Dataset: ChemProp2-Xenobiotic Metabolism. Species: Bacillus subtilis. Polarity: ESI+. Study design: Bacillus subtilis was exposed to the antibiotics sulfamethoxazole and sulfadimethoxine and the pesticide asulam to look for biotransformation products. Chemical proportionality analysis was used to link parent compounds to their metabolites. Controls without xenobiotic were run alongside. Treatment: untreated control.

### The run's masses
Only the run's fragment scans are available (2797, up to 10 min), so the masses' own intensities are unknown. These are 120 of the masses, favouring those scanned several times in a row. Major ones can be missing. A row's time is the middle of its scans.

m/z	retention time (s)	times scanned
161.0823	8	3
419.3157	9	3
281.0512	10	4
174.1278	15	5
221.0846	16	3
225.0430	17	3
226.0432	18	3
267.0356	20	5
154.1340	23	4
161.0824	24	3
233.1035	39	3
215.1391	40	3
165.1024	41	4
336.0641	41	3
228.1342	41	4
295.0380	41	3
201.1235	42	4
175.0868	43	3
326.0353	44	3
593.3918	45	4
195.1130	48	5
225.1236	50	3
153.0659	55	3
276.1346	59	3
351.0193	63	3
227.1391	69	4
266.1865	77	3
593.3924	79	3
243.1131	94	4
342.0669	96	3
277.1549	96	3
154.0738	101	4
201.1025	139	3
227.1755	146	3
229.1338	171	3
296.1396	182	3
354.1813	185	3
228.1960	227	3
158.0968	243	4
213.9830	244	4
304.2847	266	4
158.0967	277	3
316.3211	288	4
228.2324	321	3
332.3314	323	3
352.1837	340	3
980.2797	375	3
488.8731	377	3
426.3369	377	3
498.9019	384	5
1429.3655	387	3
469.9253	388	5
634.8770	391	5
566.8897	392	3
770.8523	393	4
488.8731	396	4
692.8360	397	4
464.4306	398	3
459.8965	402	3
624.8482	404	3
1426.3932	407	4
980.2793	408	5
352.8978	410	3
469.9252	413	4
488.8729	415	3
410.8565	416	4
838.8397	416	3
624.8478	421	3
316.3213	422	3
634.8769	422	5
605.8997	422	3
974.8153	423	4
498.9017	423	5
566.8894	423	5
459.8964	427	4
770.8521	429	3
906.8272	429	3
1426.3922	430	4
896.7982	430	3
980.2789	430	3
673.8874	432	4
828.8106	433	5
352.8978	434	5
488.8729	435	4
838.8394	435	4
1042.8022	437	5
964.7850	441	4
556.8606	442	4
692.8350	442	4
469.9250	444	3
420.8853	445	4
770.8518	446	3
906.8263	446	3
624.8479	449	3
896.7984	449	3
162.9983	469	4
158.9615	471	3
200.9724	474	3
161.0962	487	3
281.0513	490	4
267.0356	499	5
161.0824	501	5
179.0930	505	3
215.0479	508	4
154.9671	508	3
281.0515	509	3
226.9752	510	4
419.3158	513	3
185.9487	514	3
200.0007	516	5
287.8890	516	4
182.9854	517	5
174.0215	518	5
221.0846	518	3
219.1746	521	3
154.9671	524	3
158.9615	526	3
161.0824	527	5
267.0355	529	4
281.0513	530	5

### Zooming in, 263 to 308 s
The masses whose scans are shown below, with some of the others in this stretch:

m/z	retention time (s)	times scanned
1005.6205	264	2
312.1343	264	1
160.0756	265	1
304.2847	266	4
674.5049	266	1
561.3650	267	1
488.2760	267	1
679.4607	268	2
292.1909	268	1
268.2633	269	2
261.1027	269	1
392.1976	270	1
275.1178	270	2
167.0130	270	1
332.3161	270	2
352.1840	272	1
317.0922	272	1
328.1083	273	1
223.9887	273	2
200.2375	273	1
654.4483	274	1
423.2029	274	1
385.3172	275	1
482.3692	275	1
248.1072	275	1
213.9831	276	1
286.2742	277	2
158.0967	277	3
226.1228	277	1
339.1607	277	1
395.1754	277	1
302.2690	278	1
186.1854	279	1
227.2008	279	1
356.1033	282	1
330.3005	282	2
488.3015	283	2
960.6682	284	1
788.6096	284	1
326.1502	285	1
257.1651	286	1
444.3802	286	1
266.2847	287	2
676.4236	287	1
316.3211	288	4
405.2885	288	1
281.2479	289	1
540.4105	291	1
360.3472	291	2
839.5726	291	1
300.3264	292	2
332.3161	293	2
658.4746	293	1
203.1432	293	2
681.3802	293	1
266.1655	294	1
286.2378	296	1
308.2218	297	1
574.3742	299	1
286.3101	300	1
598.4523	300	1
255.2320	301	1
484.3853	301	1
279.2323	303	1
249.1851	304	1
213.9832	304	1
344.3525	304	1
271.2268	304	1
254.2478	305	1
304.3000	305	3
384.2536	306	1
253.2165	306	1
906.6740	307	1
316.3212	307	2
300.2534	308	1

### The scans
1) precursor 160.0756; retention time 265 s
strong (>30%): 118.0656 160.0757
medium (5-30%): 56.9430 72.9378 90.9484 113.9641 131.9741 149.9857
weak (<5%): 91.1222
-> C10H10NO+; most likely C10H9NO as [M+H]+. No structure assigned.

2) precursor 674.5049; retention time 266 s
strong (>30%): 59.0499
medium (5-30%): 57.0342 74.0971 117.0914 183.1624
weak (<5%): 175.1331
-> Likely PPG (11), CC(O)COC(C)COC(C)COC(C)COC(C)COC(C)COC(C)COC(C)COC(C)COC(C)COC(C)CO (C33H68O12, [M+NH4]+). Likely class: Organooxygen compounds.
Ranked candidates for C33H68O12 [M+NH4]+: 0.88 PPG (11), CC(O)COC(C)COC(C)COC(C)COC(C)COC(C)COC(C)COC(C)COC(C)COC(C)COC(C)CO; 0.12 other
Assigned peaks: 57.0342 C3H5O+; 59.0499 C3H7O+; 117.0914 C6H13O2+; 175.1331 C9H19O3+

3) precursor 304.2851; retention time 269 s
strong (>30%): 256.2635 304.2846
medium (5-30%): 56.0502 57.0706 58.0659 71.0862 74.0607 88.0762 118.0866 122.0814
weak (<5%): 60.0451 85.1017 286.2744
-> [M+H]+ of C17H37NO3; a weak lead is N,N-bis(2-hydroxyethyl)tridecan-1-amine oxide, CCCCCCCCCCCCC[N+]([O-])(CCO)CCO or something close to it. Likely class: Organonitrogen compounds.
Assigned peaks: 56.0502 C3H6N+; 57.0706 C4H9+; 58.0659 C3H8N+; 60.0451 C2H6NO+; 71.0862 C5H11+; 74.0607 C3H8NO+; 85.1017 C6H13+; 88.0762 C4H10NO+; 118.0866 C5H12NO2+; 122.0814 C4H12NO3+; 256.2635 C16H34NO+ (CH4O2 lost); 286.2744 C17H36NO2+ (H2O lost); 304.2846 C17H38NO3+ precursor

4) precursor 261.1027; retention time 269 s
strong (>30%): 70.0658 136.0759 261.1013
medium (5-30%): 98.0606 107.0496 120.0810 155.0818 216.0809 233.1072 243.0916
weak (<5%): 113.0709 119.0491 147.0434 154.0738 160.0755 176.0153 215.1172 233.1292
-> C17H13N2O+; most likely C17H12N2O as [M+H]+. No structure assigned.

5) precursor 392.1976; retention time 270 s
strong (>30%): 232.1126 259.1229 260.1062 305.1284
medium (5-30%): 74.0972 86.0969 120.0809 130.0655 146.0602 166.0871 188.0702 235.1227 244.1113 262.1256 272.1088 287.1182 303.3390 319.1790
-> C23H26N3O3+; most likely C23H25N3O3 as [M+H]+. No structure assigned.
Assigned peaks: 74.0972 C4H12N+; 86.0969 C5H12N+; 120.0809 C8H10N+; 130.0655 C9H8N+; 146.0602 C9H8NO+; 166.0871 C9H12NO2+; 188.0702 C11H10NO2+; 232.1126 C17H14N+; 235.1227 C16H15N2+; 259.1229 C18H15N2+; 287.1182 C19H15N2O+; 305.1284 C19H17N2O2+ (C4H9NO lost)

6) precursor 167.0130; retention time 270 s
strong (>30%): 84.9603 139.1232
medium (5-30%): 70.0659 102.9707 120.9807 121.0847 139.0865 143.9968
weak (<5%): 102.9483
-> Likely inorganic or metal-containing ion.

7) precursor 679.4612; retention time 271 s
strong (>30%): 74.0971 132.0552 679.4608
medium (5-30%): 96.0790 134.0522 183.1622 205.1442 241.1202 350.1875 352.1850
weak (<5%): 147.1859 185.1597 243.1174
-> Comes out with scan 2, and together they fit one molecule, C33H68O12, as [M+NH4]+ there and [M+Na]+ here. Likely PPG (11), CC(O)COC(C)COC(C)COC(C)COC(C)COC(C)COC(C)COC(C)COC(C)COC(C)COC(C)CO (C33H68O12, [M+Na]+). Likely class: Organooxygen compounds. This ion alone may not settle the call.
Assigned peaks: 205.1442 C10H21O4+ from *COC(C)COC(C)COC(C)CO; 243.1174 C19H15+; 679.4608 C33H68NaO12+ precursor

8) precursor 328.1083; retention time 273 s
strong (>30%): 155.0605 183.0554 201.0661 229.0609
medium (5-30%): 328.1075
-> Ion formula C20H14N3O2+; adduct and structure open.
Assigned peaks: 155.0605 C10H7N2+; 183.0554 C11H7N2O+; 201.0661 C11H9N2O2+; 328.1075 C20H14N3O2+ precursor

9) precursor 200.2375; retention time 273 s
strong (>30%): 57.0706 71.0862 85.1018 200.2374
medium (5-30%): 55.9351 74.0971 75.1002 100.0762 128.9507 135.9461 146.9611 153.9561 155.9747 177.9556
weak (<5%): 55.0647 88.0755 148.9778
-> Best ion formula, uncertain: C13H30N+. This spectrum alone may not be enough to confirm it.
Assigned peaks: 57.0706 C4H9+; 71.0862 C5H11+; 74.0971 C4H12N+; 85.1018 C6H13+; 200.2374 C13H30N+ precursor

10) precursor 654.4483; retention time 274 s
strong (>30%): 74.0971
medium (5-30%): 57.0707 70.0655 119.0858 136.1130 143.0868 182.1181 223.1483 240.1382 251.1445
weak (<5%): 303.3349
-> Fragments with one fitting formula: 119.0858 C9H11+, 74.0971 C4H12N+, 70.0655 C4H8N+.

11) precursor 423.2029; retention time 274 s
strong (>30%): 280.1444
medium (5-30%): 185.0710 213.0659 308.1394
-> [M+H]+ of C23H26N4O4; a weak lead is CC(C)CC(NC(=O)c1cc2c(cn1)[nH]c1ccccc12)C(=O)N1CCCC1C(=O)O or something close to it. Likely class: Carboxylic acids and derivatives.
Assigned peaks: 185.0710 C11H9N2O+; 213.0659 C12H9N2O2+; 280.1444 C17H18N3O+; 308.1394 C18H18N3O2+

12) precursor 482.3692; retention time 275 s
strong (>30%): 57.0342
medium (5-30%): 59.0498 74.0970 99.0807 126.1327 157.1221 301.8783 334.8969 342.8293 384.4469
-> Fragments with one fitting formula: 99.0807 C6H11O+, 74.0970 C4H12N+.

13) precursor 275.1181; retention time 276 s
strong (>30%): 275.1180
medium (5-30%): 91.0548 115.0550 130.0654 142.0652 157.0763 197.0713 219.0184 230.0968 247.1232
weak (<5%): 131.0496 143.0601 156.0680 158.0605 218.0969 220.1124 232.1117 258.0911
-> C18H15N2O+; most likely C18H14N2O as [M+H]+. No structure assigned.
Assigned peaks: 91.0548 C7H7+; 115.0550 C9H7+; 130.0654 C9H8N+; 131.0496 C9H7O+; 142.0652 C10H8N+; 143.0601 C9H7N2+; 156.0680 C10H8N2+•; 157.0763 C10H9N2+; 158.0605 C10H8NO+; 197.0713 C12H9N2O+ (C6H6 lost); 218.0969 C16H12N+ (C2H3NO lost); 220.1124 C16H14N+ (C2HNO lost); 230.0968 C17H12N+ (CH3NO lost); 232.1117 C17H14N+ (HNCO lost); 247.1232 C17H15N2+ (CO lost); 258.0911 C18H12NO+ (NH3 lost); 275.1180 C18H15N2O+ precursor

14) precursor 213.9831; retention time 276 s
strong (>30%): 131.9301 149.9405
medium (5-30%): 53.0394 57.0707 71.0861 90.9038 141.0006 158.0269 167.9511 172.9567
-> Likely inorganic or metal-containing ion.

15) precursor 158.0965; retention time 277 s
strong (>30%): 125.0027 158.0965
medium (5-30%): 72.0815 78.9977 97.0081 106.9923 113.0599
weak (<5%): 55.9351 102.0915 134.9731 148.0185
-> Best ion formula, uncertain: C11H12N+. Possibly formed in the source.

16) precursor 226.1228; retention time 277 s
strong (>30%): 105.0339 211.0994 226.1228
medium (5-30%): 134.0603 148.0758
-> Likely [4-(dimethylamino)phenyl]-phenylmethanone, CN(C)c1ccc(C(=O)c2ccccc2)cc1 (C15H15NO, [M+H]+). Likely class: Benzene and substituted derivatives.
Ranked candidates for C15H15NO [M+H]+: 0.72 [4-(dimethylamino)phenyl]-phenylmethanone, CN(C)c1ccc(C(=O)c2ccccc2)cc1; 0.28 other
Assigned peaks: 105.0339 C7H5O+ benzoyl; 134.0603 C8H8NO+ (C7H8 lost); 148.0758 C9H10NO+ from *C(=O)c1ccc(N(C)C)cc1; 211.0994 C14H13NO+•; 226.1228 C15H16NO+ precursor

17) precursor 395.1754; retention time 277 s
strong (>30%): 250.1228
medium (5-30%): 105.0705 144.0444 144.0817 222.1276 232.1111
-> Candidate ion formulas, none certain: C26H23N2O2+, score 0.55; C18H27N4O4S+, score 0.10. If right, neutral C26H22N2O2, [M+H]+. Under C26H23N2O2+: fragments: 250.1228 C17H16NO+, 222.1276 C16H16N+, 144.0817 C10H10N+, 144.0444 C9H6NO+, 105.0705 C8H9+.

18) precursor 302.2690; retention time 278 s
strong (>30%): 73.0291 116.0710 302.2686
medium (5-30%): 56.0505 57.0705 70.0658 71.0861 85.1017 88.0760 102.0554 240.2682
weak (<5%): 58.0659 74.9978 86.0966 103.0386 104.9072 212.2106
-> Best ion formula, uncertain: C17H36NO3+.
Ranked candidates for C17H35NO3 [M+H]+: 0.13 CCCCCCCCCCCCCNC(C(=O)O)C(C)O; 0.87 other
Assigned peaks: 56.0505 C3H6N+; 57.0705 C4H9+; 58.0659 C3H8N+; 70.0658 C4H8N+; 71.0861 C5H11+; 73.0291 C3H5O2+; 85.1017 C6H13+; 86.0966 C5H12N+; 88.0760 C4H10NO+; 102.0554 C4H8NO2+; 103.0386 C4H7O3+; 116.0710 C5H10NO2+; 240.2682 C16H34N+ (CH2O3 lost); 302.2686 C17H36NO3+ precursor

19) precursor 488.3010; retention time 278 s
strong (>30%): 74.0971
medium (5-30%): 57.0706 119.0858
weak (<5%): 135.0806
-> Best ion formula, uncertain: C28H42NO6+. A better scan would help confirm this.
Assigned peaks: 57.0706 C4H9+; 74.0971 C4H12N+; 119.0858 C9H11+; 135.0806 C9H11O+

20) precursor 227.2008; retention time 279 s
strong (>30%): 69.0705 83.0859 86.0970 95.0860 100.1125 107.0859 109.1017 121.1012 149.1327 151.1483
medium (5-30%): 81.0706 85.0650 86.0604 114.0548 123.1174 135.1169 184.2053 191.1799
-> Neutral losses: 2 H2O to 191.1799. Fragments with one fitting formula: 151.1483 C11H19+, 123.1174 C9H15+, 109.1017 C8H13+, 95.0860 C7H11+, 85.0650 C5H9O+, 83.0859 C6H11+.

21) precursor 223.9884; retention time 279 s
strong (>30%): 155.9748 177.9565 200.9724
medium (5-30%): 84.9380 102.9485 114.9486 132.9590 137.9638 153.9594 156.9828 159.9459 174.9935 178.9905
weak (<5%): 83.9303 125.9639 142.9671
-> Likely inorganic or metal-containing ion.

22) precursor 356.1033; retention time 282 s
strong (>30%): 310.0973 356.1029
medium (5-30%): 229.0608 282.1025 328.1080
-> Likely Pityriacitrin B, O=C(O)c1cc2c([nH]c3ccccc32)c(C(=O)c2c[nH]c3ccccc23)n1 (C21H13N3O3, [M+H]+).
Ranked candidates for C21H13N3O3 [M+H]+: 0.74 Pityriacitrin B, O=C(O)c1cc2c([nH]c3ccccc32)c(C(=O)c2c[nH]c3ccccc23)n1; 0.26 other
Assigned peaks: 229.0608 C12H9N2O3+; 282.1025 C19H12N3+ (C2H2O3 lost); 310.0973 C20H12N3O+ (CH2O2 lost); 328.1080 C20H14N3O2+ (CO lost); 356.1029 C21H14N3O3+ precursor

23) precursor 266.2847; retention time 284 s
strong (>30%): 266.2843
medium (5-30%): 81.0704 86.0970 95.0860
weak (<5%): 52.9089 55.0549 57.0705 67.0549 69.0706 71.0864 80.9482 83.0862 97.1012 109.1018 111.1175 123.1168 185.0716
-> C18H36N+; most likely C18H35N as [M+H]+. No structure assigned.
Ranked candidates for C18H35N [M+H]+: 0.17 octadeca-9,12-dien-1-amine, CCCCCC=CCC=CCCCCCCCCN; 0.09 C=CCCCCCCCCC1CCC(CCCC)N1 (in silico); 0.74 other
Assigned peaks: 55.0549 C4H7+; 57.0705 C4H9+; 67.0549 C5H7+; 69.0706 C5H9+; 71.0864 C5H11+; 81.0704 C6H9+; 83.0862 C6H11+; 86.0970 C5H12N+; 95.0860 C7H11+; 97.1012 C7H13+; 109.1018 C8H13+; 111.1175 C8H15+; 123.1168 C9H15+; 266.2843 C18H36N+ precursor

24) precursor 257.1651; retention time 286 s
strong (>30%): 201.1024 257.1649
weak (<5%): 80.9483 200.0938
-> C16H21N2O+; most likely C16H20N2O as [M+H]+. No structure assigned.
Assigned peaks: 201.1024 C12H13N2O+ (C4H8 lost); 257.1649 C16H21N2O+ precursor

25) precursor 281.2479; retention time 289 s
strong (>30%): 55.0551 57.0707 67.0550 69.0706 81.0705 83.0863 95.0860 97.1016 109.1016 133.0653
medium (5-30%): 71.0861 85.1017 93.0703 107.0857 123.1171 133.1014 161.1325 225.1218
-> Ion formula C18H33O2+; adduct and structure open. Likely class: Fatty Acyls.
Assigned peaks: 55.0551 C4H7+; 57.0707 C4H9+; 67.0550 C5H7+; 69.0706 C5H9+; 71.0861 C5H11+; 81.0705 C6H9+; 83.0863 C6H11+; 85.1017 C6H13+; 93.0703 C7H9+; 95.0860 C7H11+; 97.1016 C7H13+; 107.0857 C8H11+; 109.1016 C8H13+; 123.1171 C9H15+; 133.1014 C10H13+

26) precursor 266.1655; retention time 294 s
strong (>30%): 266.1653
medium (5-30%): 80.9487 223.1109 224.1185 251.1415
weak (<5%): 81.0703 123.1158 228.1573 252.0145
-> C17H20N3+; most likely C17H19N3 as [M+H]+. No structure assigned.
Assigned peaks: 81.0703 C6H9+; 223.1109 C14H13N3+•; 224.1185 C14H14N3+ (C3H6 lost); 251.1415 C16H17N3+•; 266.1653 C17H20N3+ precursor

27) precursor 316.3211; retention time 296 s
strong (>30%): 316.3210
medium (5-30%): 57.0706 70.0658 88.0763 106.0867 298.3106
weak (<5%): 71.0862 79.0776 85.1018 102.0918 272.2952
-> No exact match. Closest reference: Lauryldiethanolamine, CCCCCCCCCCCCN(CCO)CCO ([M+H]+ 274.2741), shifted by +42.0470 (+C3H6). Formula C19H41NO2, [M+H]+. Most simply C3H6 more (longer chain), position undetermined. The formula is firmer than the structure.
Assigned peaks: 57.0706 C4H9+; 70.0658 C4H8N+; 71.0862 C5H11+; 85.1018 C6H13+; 88.0763 C4H10NO+; 102.0918 C5H12NO+; 106.0867 C4H12NO2+; 272.2952 C17H38NO+ (C2H4O lost); 298.3106 C19H40NO+ (H2O lost); 316.3210 C19H42NO2+ precursor

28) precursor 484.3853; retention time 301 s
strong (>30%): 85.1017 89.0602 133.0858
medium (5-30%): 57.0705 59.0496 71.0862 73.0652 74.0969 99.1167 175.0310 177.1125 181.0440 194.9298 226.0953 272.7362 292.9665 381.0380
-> Ion formula C24H54NO8+; adduct and structure open. Likely class: Organooxygen compounds.
Assigned peaks: 57.0705 C4H9+; 59.0496 C3H7O+; 71.0862 C5H11+; 73.0652 C4H9O+; 85.1017 C6H13+; 89.0602 C4H9O2+; 99.1167 C7H15+; 133.0858 C6H13O3+; 177.1125 C8H17O4+

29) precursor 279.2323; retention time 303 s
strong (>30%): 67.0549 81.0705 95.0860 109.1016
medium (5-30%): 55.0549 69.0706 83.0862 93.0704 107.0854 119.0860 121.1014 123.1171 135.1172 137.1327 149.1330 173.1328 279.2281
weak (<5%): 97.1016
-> Ion formula C18H31O2+; adduct and structure open.
Assigned peaks: 55.0549 C4H7+; 67.0549 C5H7+; 69.0706 C5H9+; 81.0705 C6H9+; 83.0862 C6H11+; 93.0704 C7H9+; 95.0860 C7H11+; 97.1016 C7H13+; 107.0854 C8H11+; 109.1016 C8H13+; 119.0860 C9H11+; 121.1014 C9H13+; 123.1171 C9H15+; 135.1172 C10H15+; 137.1327 C10H17+; 149.1330 C11H17+

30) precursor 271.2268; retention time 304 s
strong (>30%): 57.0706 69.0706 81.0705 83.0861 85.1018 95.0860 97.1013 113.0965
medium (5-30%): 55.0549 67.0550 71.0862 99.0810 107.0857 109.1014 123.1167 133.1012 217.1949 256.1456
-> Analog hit: FA 18:1;O2 | [M+H-H2O]+ | delta -26.0157 | -C2H2. Ion formula C16H31O3+. Treat the relationship as a lead only.
Assigned peaks: 55.0549 C4H7+; 57.0706 C4H9+; 67.0550 C5H7+; 69.0706 C5H9+; 71.0862 C5H11+; 81.0705 C6H9+; 83.0861 C6H11+; 85.1018 C6H13+; 95.0860 C7H11+; 97.1013 C7H13+; 99.0810 C6H11O+; 107.0857 C8H11+; 109.1014 C8H13+; 113.0965 C7H13O+; 123.1167 C9H15+; 133.1012 C10H13+; 217.1949 C16H25+ (3 H2O lost)

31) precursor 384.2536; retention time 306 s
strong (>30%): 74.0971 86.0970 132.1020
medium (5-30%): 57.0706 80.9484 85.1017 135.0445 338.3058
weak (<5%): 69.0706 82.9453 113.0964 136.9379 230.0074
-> Best ion formula, uncertain: C24H34NO3+.
Assigned peaks: 57.0706 C4H9+; 69.0706 C5H9+; 74.0971 C4H12N+; 85.1017 C6H13+; 86.0970 C5H12N+; 113.0964 C7H13O+; 132.1020 C6H14NO2+; 135.0445 C8H7O2+

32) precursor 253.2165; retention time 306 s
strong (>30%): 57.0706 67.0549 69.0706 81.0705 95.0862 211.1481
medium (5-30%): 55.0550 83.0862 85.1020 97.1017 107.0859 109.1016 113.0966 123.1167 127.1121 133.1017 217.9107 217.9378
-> Ion formula C16H29O2+; adduct and structure open.
Assigned peaks: 55.0550 C4H7+; 57.0706 C4H9+; 67.0549 C5H7+; 69.0706 C5H9+; 81.0705 C6H9+; 83.0862 C6H11+; 85.1020 C6H13+; 95.0862 C7H11+; 97.1017 C7H13+; 107.0859 C8H11+; 109.1016 C8H13+; 113.0966 C7H13O+; 123.1167 C9H15+; 127.1121 C8H15O+; 133.1017 C10H13+

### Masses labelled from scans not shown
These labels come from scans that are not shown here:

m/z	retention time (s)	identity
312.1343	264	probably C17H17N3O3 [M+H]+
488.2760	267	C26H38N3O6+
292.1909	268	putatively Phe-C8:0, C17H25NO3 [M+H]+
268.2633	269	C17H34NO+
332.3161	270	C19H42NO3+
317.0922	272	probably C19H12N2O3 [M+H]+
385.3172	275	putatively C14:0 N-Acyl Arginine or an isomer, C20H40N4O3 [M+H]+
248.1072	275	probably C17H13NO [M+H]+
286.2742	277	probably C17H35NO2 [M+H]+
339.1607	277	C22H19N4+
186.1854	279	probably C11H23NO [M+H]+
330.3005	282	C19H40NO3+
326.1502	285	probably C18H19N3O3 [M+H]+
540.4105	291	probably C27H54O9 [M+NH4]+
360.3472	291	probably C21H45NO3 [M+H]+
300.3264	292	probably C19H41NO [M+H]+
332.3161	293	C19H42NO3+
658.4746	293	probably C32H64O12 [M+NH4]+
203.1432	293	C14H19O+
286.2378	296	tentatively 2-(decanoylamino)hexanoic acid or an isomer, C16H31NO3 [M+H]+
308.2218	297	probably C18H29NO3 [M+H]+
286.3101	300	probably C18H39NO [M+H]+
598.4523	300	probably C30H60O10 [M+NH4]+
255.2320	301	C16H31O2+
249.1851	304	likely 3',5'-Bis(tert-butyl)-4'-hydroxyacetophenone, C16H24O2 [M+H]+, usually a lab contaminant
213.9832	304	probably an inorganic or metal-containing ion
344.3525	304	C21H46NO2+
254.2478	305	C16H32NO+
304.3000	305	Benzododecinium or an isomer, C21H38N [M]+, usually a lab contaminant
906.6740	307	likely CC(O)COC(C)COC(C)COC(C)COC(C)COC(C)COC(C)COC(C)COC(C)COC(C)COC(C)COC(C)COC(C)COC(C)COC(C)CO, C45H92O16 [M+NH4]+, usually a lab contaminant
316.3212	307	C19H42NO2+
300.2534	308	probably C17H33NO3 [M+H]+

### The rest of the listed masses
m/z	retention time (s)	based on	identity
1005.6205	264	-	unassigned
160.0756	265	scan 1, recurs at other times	probably C10H9NO [M+H]+ (perhaps background, or a peak's tail)
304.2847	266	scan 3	tentatively N,N-bis(2-hydroxyethyl)tridecan-1-amine oxide or an isomer, C17H37NO3 [M+H]+, usually a lab contaminant
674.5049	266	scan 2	likely PPG (11), C33H68O12 [M+NH4]+, usually a lab contaminant
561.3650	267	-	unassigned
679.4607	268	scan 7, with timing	probably [M+Na]+ of the molecule that gives 674.5049 (likely PPG (11)), usually a lab contaminant
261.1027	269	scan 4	probably C17H12N2O [M+H]+
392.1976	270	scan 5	probably C23H25N3O3 [M+H]+
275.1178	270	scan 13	probably C18H14N2O [M+H]+
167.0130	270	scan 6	probably an inorganic or metal-containing ion
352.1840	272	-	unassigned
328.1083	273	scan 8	C20H14N3O2+
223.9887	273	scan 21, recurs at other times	probably an inorganic or metal-containing ion (perhaps background, or a peak's tail)
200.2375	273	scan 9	tentatively C13H30N+
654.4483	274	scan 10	unassigned
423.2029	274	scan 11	tentatively CC(C)CC(NC(=O)c1cc2c(cn1)[nH]c1ccccc12)C(=O)N1CCCC1C(=O)O or an isomer, C23H26N4O4 [M+H]+
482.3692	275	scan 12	unassigned
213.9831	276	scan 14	probably an inorganic or metal-containing ion
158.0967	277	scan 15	tentatively C11H12N+
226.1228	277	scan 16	likely [4-(dimethylamino)phenyl]-phenylmethanone, C15H15NO [M+H]+, usually a lab contaminant
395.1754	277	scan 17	unassigned
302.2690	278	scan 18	tentatively C17H36NO3+
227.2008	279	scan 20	unassigned
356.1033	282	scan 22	likely Pityriacitrin B, C21H13N3O3 [M+H]+
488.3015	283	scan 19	tentatively C28H42NO6+
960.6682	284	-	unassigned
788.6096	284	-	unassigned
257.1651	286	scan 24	probably C16H20N2O [M+H]+
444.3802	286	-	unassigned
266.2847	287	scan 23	probably C18H35N [M+H]+
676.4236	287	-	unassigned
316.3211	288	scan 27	probably C19H41NO2 [M+H]+
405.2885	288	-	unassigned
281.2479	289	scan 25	C18H33O2+
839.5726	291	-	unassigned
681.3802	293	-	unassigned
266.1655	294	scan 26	probably C17H19N3 [M+H]+
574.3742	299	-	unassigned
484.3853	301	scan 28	C24H54NO8+
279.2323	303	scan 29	C18H31O2+
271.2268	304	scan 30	C16H31O3+
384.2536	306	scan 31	tentatively C24H34NO3+
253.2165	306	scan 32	C16H29O2+

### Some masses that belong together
- At 266 s, 2 masses probably come from one molecule, likely PPG (11) (C33H68O12), usually a lab contaminant: 674.5049 [M+NH4]+ and 679.4607 [M+Na]+.